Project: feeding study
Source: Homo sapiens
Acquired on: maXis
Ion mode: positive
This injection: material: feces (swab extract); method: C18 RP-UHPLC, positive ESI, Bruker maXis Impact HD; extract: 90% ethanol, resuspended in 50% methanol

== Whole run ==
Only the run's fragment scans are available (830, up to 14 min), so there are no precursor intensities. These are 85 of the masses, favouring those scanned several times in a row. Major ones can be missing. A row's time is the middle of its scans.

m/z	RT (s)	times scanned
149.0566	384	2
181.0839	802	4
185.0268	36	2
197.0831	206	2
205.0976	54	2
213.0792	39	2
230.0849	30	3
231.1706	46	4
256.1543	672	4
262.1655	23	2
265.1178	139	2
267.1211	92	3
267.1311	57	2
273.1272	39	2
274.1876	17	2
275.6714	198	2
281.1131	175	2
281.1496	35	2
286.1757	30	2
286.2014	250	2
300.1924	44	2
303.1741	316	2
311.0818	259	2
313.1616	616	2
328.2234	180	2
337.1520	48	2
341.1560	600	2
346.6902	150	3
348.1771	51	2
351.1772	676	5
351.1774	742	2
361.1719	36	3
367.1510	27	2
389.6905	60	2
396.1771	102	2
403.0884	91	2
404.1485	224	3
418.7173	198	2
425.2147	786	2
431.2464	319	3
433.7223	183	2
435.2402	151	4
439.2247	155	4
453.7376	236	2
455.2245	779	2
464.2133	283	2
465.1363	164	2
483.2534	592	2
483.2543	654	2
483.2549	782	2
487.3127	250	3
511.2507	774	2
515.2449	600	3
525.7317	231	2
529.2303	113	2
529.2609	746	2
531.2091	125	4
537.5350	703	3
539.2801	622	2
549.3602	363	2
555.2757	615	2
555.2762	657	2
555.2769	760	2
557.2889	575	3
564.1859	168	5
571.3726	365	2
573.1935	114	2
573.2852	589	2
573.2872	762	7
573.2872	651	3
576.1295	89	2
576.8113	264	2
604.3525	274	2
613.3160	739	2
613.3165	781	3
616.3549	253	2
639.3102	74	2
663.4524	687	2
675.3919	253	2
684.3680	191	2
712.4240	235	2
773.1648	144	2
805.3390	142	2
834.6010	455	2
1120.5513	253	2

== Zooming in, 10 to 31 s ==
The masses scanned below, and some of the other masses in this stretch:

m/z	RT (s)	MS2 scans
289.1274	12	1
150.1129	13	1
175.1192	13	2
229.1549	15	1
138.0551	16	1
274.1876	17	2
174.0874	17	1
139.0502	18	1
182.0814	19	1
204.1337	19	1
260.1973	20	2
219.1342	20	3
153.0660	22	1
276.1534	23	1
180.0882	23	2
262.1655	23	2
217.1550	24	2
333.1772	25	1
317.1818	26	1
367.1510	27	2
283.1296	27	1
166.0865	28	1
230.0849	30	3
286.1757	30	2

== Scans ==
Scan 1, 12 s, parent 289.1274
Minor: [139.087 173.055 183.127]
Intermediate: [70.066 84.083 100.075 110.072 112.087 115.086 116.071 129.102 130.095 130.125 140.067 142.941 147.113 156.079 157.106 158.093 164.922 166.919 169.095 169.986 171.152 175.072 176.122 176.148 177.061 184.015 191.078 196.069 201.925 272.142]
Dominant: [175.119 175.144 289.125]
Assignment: Best ion formula, uncertain: C12H18N4NaO3+.
Peak assignments:
  m/z 289.125 C12H18N4NaO3+ precursor
  m/z 196.069 C6H11N3NaO3+ (C6H7N lost)
  m/z 191.078 C8H12N2NaO2+ (C4H6N2O lost)
  m/z 175.072 C9H12NaO2+
  m/z 169.095 C6H14N2NaO2+
  m/z 157.106 C4H14N4NaO+
  m/z 156.079 C9H11NNa+
  m/z 147.113 C6H15N2O2+
  m/z 140.067 C5H11NNaO2+
  m/z 139.087 C7H11N2O+
  m/z 129.102 C6H13N2O+
  m/z 116.071 C5H10NO2+
  m/z 115.086 C5H11N2O+
  m/z 112.087 C5H10N3+
  m/z 110.072 C5H8N3+
  m/z 100.075 C5H10NO+
  m/z 70.066 C4H8N+

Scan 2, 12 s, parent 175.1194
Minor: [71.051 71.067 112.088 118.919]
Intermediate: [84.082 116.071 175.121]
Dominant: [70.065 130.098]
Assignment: Likely Arginine, NC(N)=NCCCC(N)C(=O)O (C6H14N4O2, [M+H]+). Class: Carboxylic acids and derivatives.
Peak assignments:
  m/z 175.121 C6H15N4O2+ precursor
  m/z 130.098 C5H12N3O+ (CH3NO lost)
  m/z 116.071 C5H10NO2+ (piece *CCCC(N)C(=O)O)
  m/z 84.082 C5H10N+ (CH5N3O2 lost)
  m/z 70.065 C4H8N+
Possible structures for C6H14N4O2 [M+H]+ (probability):
  Arginine, NC(N)=NCCCC(N)C(=O)O: 84%
  not listed: 16%

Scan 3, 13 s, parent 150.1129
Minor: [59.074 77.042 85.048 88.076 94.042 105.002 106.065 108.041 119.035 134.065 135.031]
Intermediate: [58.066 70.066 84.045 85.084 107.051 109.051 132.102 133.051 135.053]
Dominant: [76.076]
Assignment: Ion C6H16NO3+, likely [M+H]+ of C6H15NO3; structure open.
Peak assignments:
  m/z 132.102 C6H14NO2+ (H2O lost)
  m/z 88.076 C4H10NO+ (C2H6O2 lost)
  m/z 84.045 C4H6NO+
  m/z 76.076 C3H10NO+ (C3H6O2 lost)

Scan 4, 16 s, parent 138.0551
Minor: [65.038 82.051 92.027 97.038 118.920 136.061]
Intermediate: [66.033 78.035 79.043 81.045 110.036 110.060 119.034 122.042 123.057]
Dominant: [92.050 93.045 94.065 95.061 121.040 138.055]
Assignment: Composition C7H8NO2+; not identified further. Some main peaks are unassigned, so the spectrum may be mixed.

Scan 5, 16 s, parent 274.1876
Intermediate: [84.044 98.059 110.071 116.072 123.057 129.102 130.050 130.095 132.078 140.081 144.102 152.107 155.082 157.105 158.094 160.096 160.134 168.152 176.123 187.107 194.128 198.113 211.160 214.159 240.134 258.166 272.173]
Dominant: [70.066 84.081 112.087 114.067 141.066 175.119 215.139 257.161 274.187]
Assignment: Ion C11H24N5O3+, likely [M+H]+ of C11H23N5O3; structure open. Class: Carboxylic acids and derivatives.
Peak assignments:
  m/z 274.187 C11H24N5O3+ precursor
  m/z 257.161 C11H21N4O3+ (NH3 lost)
  m/z 215.139 C10H19N2O3+ (CH5N3 lost)
  m/z 194.128 C10H16N3O+
  m/z 175.119 C6H15N4O2+ (C5H9NO lost)
  m/z 160.096 C7H14NO3+
  m/z 155.082 C7H11N2O2+
  m/z 152.107 C9H14NO+
  m/z 144.102 C7H14NO2+
  m/z 141.066 C6H9N2O2+
  m/z 130.050 C5H8NO3+
  m/z 129.102 C6H13N2O+
  m/z 114.067 C4H8N3O+
  m/z 112.087 C5H10N3+
  m/z 110.071 C5H8N3+
  m/z 84.081 C5H10N+
  m/z 84.044 C4H6NO+
  m/z 70.066 C4H8N+
Possible structures for C11H23N5O3 [M+H]+ (probability):
  Arg-Val, CC(C)C(NC(=O)C(N)CCCNC(=N)N)C(=O)O: 24%
  not listed: 76%

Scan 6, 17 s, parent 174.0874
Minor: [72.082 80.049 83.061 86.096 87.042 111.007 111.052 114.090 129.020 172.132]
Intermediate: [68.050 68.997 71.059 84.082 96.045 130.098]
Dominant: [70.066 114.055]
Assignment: Ion C6H12N3O3+, likely [M+H]+ of C6H11N3O3; structure open.
Peak assignments:
  m/z 130.098 C5H12N3O+ (CO2 lost)
  m/z 114.055 C5H8NO2+ (CH4N2O lost)
  m/z 96.045 C5H6NO+ (CH6N2O2 lost)
  m/z 84.082 C5H10N+ (CH2N2O3 lost)
  m/z 83.061 C4H7N2+ (C2H5NO3 lost)
  m/z 71.059 C3H7N2+
  m/z 70.066 C4H8N+
  m/z 68.997 C3HO2+
  m/z 68.050 C4H6N+
Possible structures for C6H11N3O3 [M+H]+ (probability):
  2-oxoarginine, N=C(N)NCCCC(=O)C(=O)O: 13%
  5-(hydrazinylmethylideneamino)-2-oxopentanoic acid, NN=CNCCCC(=O)C(=O)O: 10%
  2-hydroxy-1-methanehydrazonoylpyrrolidine-2-carboxylic acid, NN=CN1CCCC1(O)C(=O)O: 7%
  not listed: 70%

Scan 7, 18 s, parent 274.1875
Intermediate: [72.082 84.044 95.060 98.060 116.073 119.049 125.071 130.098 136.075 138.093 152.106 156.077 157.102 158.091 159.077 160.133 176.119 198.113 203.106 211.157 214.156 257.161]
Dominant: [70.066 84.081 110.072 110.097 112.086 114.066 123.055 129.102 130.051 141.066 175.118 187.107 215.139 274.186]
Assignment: Best ion formula, uncertain: C11H24N5O3+.
Peak assignments:
  m/z 274.186 C11H24N5O3+ precursor
  m/z 257.161 C11H21N4O3+ (NH3 lost)
  m/z 215.139 C10H19N2O3+ (CH5N3 lost)
  m/z 214.156 C10H20N3O2+ (CH4N2O lost)
  m/z 211.157 C10H19N4O+ (CH5NO2 lost)
  m/z 187.107 C8H15N2O3+ (C3H9N3 lost)
  m/z 175.118 C6H15N4O2+ (C5H9NO lost)
  m/z 160.133 C8H18NO2+
  m/z 159.077 C6H11N2O3+
  m/z 158.091 C6H12N3O2+
  m/z 156.077 C6H10N3O2+
  m/z 152.106 C9H14NO+
  m/z 141.066 C6H9N2O2+
  m/z 136.075 C6H8N4+•
  m/z 130.098 C5H12N3O+
  m/z 130.051 C5H8NO3+
  m/z 129.102 C6H13N2O+
  m/z 125.071 C6H9N2O+
  m/z 123.055 C6H7N2O+
  m/z 119.049 C8H7O+
  m/z 114.066 C4H8N3O+
  m/z 112.086 C5H10N3+
  m/z 110.097 C7H12N+
  m/z 110.072 C5H8N3+
  m/z 98.060 C5H8NO+
  m/z 95.060 C5H7N2+
  m/z 84.081 C5H10N+
  m/z 84.044 C4H6NO+
  m/z 70.066 C4H8N+
Possible structures for C11H23N5O3 [M+H]+ (probability):
  Valylarginine, CC(C)C(N)C(=O)NC(CCCNC(=N)N)C(=O)O: 23%
  Arg-Val, CC(C)C(NC(=O)C(N)CCCNC(=N)N)C(=O)O: 7%
  not listed: 70%

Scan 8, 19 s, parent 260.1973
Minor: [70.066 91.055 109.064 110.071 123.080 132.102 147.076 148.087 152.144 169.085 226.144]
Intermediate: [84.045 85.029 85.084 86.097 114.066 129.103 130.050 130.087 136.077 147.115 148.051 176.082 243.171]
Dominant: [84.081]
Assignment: Ion C12H26N3O3+, likely [M+H]+ of C12H25N3O3; structure open.
Peak assignments:
  m/z 243.171 C12H23N2O3+ (NH3 lost)
  m/z 130.087 C6H12NO2+
  m/z 130.050 C5H8NO3+
  m/z 129.103 C6H13N2O+
  m/z 114.066 C4H8N3O+
  m/z 86.097 C5H12N+
  m/z 85.029 C4H5O2+
  m/z 84.081 C5H10N+
  m/z 84.045 C4H6NO+
Possible structures for C12H25N3O3 [M+H]+ (probability):
  H-Lys-Leu-OH, CC(C)CC(NC(=O)C(N)CCCCN)C(=O)O: 7%
  Lysyl-Isoleucine, CCC(C)C(NC(=O)C(N)CCCCN)C(=O)O: 3%
  not listed: 90%

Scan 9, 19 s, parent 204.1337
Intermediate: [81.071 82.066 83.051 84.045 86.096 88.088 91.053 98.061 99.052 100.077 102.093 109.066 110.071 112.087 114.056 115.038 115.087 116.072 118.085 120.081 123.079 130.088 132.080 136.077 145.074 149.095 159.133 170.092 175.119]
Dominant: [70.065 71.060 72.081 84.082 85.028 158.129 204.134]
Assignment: Best ion formula, uncertain: C8H18N3O3+. This spectrum alone may not be enough to confirm it.
Peak assignments:
  m/z 204.134 C8H18N3O3+ precursor
  m/z 170.092 C7H12N3O2+
  m/z 158.129 C7H16N3O+ (CH2O2 lost)
  m/z 115.087 C5H11N2O+ (C3H7NO2 lost)
  m/z 114.056 C5H8NO2+ (C3H10N2O lost)
  m/z 112.087 C5H10N3+ (C3H8O3 lost)
  m/z 110.071 C5H8N3+
  m/z 98.061 C5H8NO+
  m/z 91.053 C7H7+
  m/z 86.096 C5H12N+
  m/z 85.028 C4H5O2+
  m/z 84.082 C5H10N+
  m/z 84.045 C4H6NO+
  m/z 81.071 C6H9+
  m/z 72.081 C4H10N+
  m/z 71.060 C3H7N2+
  m/z 70.065 C4H8N+

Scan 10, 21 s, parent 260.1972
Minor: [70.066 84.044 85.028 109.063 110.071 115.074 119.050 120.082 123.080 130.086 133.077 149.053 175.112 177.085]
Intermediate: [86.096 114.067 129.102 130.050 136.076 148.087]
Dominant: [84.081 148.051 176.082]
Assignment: Composition C12H26N3O3+; not identified further. A better scan would help confirm this. Some main peaks are unassigned, so the spectrum may be mixed.

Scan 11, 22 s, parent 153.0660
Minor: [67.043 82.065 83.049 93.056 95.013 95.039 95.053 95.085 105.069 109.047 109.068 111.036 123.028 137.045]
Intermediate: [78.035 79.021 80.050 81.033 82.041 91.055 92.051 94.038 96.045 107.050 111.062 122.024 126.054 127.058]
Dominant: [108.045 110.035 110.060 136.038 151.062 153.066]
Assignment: Best structure, with high confidence: N1-Methyl-2-pyridone-5-carboxamide, Cn1cc(C(N)=O)ccc1=O (C7H8N2O2, [M+H]+). Class: Pyridines and derivatives.
Peak assignments:
  m/z 136.038 C7H6NO2+ (NH3 lost)
  m/z 126.054 C6H8NO2+ (HCN lost)
  m/z 122.024 C6H4NO2+ (CH5N lost)
  m/z 110.060 C6H8NO+ (HNCO lost)
  m/z 110.035 C6H6O2+•
  m/z 108.045 C6H6NO+ (CH3NO lost)
  m/z 96.045 C5H6NO+ (C2H3NO lost)
  m/z 95.013 C5H3O2+ (C2H6N2 lost)
  m/z 82.065 C5H8N+ (C2HNO2 lost)
  m/z 81.033 C5H5O+ (C2H4N2O lost)
  m/z 80.050 C5H6N+ (C2H3NO2 lost)
  m/z 78.035 C5H4N+ (C2H5NO2 lost)
Possible structures for C7H8N2O2 [M+H]+ (probability):
  N1-Methyl-2-pyridone-5-carboxamide, Cn1cc(C(N)=O)ccc1=O: 100%
  not listed: 0%

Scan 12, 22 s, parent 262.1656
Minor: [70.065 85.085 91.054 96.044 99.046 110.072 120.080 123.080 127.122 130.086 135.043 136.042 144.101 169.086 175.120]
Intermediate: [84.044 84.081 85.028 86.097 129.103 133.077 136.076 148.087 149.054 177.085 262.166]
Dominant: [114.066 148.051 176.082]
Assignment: Fragments with one fitting formula: 129.103 C6H13N2O+, 86.097 C5H12N+, 85.028 C4H5O2+, 84.081 C5H10N+, 84.044 C4H6NO+.

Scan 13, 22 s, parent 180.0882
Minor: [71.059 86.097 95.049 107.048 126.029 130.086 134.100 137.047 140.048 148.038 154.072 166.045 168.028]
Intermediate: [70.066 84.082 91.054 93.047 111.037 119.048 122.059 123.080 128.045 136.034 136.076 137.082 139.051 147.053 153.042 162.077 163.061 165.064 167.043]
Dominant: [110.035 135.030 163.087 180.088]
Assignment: Ion C7H10N5O+, likely [M+H]+ of C7H9N5O; structure open.
Peak assignments:
  m/z 180.088 C7H10N5O+ precursor
  m/z 165.064 C6H7N5O+•
  m/z 163.061 C7H7N4O+ (NH3 lost)
  m/z 162.077 C7H8N5+ (H2O lost)
  m/z 154.072 C5H8N5O+ (C2H2 lost)
  m/z 147.053 C6H5N5+•
  m/z 137.082 C6H9N4+ (HNCO lost)
  m/z 135.030 C5H3N4O+ (C2H7N lost)
  m/z 122.059 C5H6N4+•
  m/z 110.035 C4H4N3O+ (C3H6N2 lost)
  m/z 84.082 C5H10N+ (C2N4O lost)
  m/z 70.066 C4H8N+
Possible structures for C7H9N5O [M+H]+ (probability):
  CN(C)c1nc2nc[nH]c2c(=O)[nH]1: 32%
  not listed: 68%

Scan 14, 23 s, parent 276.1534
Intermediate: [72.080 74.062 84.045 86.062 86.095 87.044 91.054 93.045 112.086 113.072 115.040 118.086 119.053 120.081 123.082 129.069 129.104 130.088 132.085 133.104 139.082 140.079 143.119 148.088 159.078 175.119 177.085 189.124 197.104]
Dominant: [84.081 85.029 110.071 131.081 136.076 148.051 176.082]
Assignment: Fragments with one fitting formula: 120.081 C8H10N+, 118.086 C5H12NO2+, 93.045 C5H5N2+, 91.054 C7H7+, 86.095 C5H12N+, 84.081 C5H10N+, 72.080 C4H10N+.

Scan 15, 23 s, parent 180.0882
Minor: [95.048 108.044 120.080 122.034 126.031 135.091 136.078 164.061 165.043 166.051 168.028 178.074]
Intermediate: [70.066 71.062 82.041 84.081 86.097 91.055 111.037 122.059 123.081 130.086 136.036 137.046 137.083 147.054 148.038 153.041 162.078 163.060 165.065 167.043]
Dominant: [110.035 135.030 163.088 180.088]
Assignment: Ion C7H10N5O+, likely [M+H]+ of C7H9N5O; structure open. Class: Imidazopyrimidines.
Peak assignments:
  m/z 180.088 C7H10N5O+ precursor
  m/z 165.065 C6H7N5O+•
  m/z 162.078 C7H8N5+ (H2O lost)
  m/z 147.054 C6H5N5+•
  m/z 137.046 C5H5N4O+ (C2H5N lost)
  m/z 135.030 C5H3N4O+ (C2H7N lost)
  m/z 110.035 C4H4N3O+ (C3H6N2 lost)
  m/z 84.081 C5H10N+ (C2N4O lost)
  m/z 82.041 C3H4N3+ (C4H6N2O lost)
  m/z 70.066 C4H8N+
Possible structures for C7H9N5O [M+H]+ (probability):
  CN(C)c1nc2nc[nH]c2c(=O)[nH]1: 32%
  not listed: 68%

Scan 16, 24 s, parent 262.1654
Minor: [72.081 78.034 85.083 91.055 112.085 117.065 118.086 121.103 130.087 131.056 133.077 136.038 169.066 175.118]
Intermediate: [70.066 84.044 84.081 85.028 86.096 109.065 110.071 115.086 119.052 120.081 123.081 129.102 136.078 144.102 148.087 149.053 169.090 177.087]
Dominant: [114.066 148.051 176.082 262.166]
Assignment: Best ion formula, uncertain: C12H24NO5+. This spectrum alone may not be enough to confirm it.
Peak assignments:
  m/z 262.166 C12H24NO5+ precursor
  m/z 176.082 C11H12O2+•
  m/z 148.087 C10H12O+•
  m/z 144.102 C7H14NO2+
  m/z 120.081 C8H10N+
  m/z 109.065 C7H9O+
  m/z 91.055 C7H7+
  m/z 86.096 C5H12N+
  m/z 85.028 C4H5O2+
  m/z 84.081 C5H10N+
  m/z 84.044 C4H6NO+
  m/z 72.081 C4H10N+

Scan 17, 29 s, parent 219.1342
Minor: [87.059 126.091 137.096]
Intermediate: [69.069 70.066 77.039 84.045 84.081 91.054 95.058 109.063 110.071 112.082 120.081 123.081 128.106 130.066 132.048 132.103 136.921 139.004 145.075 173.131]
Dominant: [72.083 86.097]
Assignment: Ion C9H19N2O4+, likely [M+H]+ of C9H18N2O4; structure open.
Peak assignments:
  m/z 132.103 C6H14NO2+ (C3H5NO2 lost)
  m/z 130.066 C9H8N+
  m/z 128.106 C7H14NO+ (C2H5NO3 lost)
  m/z 126.091 C7H12NO+ (C2H7NO3 lost)
  m/z 120.081 C8H10N+
  m/z 91.054 C7H7+
  m/z 86.097 C5H12N+
  m/z 84.081 C5H10N+
  m/z 84.045 C4H6NO+
  m/z 77.039 C6H5+
  m/z 70.066 C4H8N+
  m/z 69.069 C5H9+
Possible structures for C9H18N2O4 [M+H]+ (probability):
  Ser-Ile, CCC(C)C(NC(=O)C(N)CO)C(=O)O: 9%
  Serylleucine, CC(C)CC(NC(=O)C(N)CO)C(=O)O: 5%
  not listed: 86%

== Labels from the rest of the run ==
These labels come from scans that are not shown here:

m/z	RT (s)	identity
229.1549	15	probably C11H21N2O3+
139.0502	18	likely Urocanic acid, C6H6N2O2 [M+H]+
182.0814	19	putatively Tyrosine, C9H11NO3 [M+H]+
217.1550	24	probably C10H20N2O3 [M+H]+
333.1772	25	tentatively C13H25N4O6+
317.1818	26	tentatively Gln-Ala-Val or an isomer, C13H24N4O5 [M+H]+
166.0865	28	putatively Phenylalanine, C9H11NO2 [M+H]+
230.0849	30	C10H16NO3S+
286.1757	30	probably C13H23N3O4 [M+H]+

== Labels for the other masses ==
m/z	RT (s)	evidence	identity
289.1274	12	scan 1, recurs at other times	tentatively C12H18N4NaO3+ (perhaps background, or a peak's tail)
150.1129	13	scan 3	probably C6H15NO3 [M+H]+
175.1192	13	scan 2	likely Arginine, C6H14N4O2 [M+H]+
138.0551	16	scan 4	probably C7H8NO2+ (the spectrum may be mixed)
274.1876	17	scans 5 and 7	probably C11H23N5O3 [M+H]+
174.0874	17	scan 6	probably C6H11N3O3 [M+H]+
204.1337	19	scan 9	tentatively C8H18N3O3+
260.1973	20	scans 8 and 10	probably C12H25N3O3 [M+H]+
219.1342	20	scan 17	probably C9H18N2O4 [M+H]+
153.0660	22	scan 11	N1-Methyl-2-pyridone-5-carboxamide, C7H8N2O2 [M+H]+
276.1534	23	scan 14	no label
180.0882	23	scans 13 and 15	probably C7H9N5O [M+H]+
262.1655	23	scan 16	tentatively C12H24NO5+
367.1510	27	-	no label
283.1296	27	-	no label